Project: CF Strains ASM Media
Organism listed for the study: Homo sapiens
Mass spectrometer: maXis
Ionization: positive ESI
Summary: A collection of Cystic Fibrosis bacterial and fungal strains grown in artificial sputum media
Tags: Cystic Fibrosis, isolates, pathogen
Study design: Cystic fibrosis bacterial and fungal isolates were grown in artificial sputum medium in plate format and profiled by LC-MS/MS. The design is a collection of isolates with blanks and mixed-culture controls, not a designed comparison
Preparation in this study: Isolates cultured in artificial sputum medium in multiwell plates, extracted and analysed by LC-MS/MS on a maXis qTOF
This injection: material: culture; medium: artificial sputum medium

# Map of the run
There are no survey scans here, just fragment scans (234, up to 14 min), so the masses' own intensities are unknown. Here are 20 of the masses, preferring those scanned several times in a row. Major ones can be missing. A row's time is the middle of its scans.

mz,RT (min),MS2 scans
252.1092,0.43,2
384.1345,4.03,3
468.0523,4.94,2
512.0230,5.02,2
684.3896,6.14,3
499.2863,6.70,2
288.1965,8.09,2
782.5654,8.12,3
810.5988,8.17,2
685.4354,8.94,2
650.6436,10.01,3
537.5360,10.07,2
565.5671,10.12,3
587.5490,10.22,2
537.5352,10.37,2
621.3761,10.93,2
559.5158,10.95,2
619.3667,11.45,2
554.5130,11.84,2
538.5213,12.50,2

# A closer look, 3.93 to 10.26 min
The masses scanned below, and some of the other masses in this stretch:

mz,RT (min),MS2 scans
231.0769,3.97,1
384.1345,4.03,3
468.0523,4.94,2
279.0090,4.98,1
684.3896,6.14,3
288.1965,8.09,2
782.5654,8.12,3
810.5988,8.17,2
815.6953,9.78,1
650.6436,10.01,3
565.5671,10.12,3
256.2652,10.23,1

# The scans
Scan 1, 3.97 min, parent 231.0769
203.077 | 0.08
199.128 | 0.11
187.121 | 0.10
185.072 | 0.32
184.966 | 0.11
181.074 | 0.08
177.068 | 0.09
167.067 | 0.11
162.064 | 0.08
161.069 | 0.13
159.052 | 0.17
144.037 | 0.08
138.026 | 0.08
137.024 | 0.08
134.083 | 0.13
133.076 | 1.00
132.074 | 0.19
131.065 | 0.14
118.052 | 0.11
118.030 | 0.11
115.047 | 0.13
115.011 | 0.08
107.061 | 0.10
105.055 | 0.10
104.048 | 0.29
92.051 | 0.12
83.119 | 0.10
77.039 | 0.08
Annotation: C12H11N2O3+; most likely C12H10N2O3 as [M+H]+. No structure assigned. Confidence 0.78.
Peak formulas, by exact mass:
  185.072 C11H9N2O+ loss of CH2O2
  137.024 C7H5O3+ loss of C5H6N2
  133.076 C8H9N2+ loss of C4H2O3
  107.061 C6H7N2+
  104.048 C7H6N+
  92.051 C6H6N+
  77.039 C6H5+

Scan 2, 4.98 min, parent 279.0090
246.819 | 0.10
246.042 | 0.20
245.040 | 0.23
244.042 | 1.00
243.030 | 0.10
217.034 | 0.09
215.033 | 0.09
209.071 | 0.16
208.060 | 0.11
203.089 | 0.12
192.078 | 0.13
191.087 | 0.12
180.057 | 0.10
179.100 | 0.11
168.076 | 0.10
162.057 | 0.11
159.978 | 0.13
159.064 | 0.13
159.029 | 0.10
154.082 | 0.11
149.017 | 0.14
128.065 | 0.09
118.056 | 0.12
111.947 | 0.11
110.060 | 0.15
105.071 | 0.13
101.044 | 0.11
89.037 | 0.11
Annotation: C13H9Cl2N2O+; most likely C13H8Cl2N2O as [M+H]+. No structure assigned. Much of the strong signal is not assigned to this ion.

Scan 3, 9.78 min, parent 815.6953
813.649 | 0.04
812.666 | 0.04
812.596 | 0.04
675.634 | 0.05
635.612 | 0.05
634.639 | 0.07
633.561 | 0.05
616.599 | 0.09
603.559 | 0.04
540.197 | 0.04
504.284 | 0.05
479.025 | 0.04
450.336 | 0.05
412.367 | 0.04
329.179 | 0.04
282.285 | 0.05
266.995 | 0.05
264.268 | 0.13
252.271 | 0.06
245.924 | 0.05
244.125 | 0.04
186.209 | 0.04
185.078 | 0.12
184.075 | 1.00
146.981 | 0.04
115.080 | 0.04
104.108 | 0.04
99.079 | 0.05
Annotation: Probably SM 42:1;O2, C47H95N2O6P, as [M+H]+. Confidence 0.74.
Peak formulas, by exact mass:
  633.561 C37H78O5P+
  616.599 C41H78NO2+
  450.336 C23H49NO5P+
  264.268 C18H34N+
  252.271 C17H34N+
  104.108 C5H14NO+
  99.079 C6H11O+

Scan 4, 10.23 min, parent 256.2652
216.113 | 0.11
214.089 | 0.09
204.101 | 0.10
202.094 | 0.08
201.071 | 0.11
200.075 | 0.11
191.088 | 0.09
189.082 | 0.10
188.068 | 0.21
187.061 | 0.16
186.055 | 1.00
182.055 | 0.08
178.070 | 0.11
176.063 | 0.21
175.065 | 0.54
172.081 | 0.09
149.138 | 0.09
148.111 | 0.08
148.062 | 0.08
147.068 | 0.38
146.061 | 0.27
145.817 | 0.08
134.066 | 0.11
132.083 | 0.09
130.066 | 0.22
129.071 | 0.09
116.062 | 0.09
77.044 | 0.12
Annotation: No confident match or formula.

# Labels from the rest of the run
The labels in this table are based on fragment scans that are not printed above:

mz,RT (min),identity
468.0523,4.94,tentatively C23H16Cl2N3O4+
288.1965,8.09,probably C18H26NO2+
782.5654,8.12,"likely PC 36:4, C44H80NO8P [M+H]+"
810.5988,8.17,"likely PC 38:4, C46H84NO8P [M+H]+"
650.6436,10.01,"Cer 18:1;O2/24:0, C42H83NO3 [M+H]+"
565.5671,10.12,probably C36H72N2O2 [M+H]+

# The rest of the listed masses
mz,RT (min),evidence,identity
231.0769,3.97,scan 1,probably C12H10N2O3 [M+H]+
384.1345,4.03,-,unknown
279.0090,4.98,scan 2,probably C13H8Cl2N2O [M+H]+ (the spectrum may be mixed)
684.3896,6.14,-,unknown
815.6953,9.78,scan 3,"likely SM 42:1;O2, C47H95N2O6P [M+H]+"
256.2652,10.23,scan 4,unknown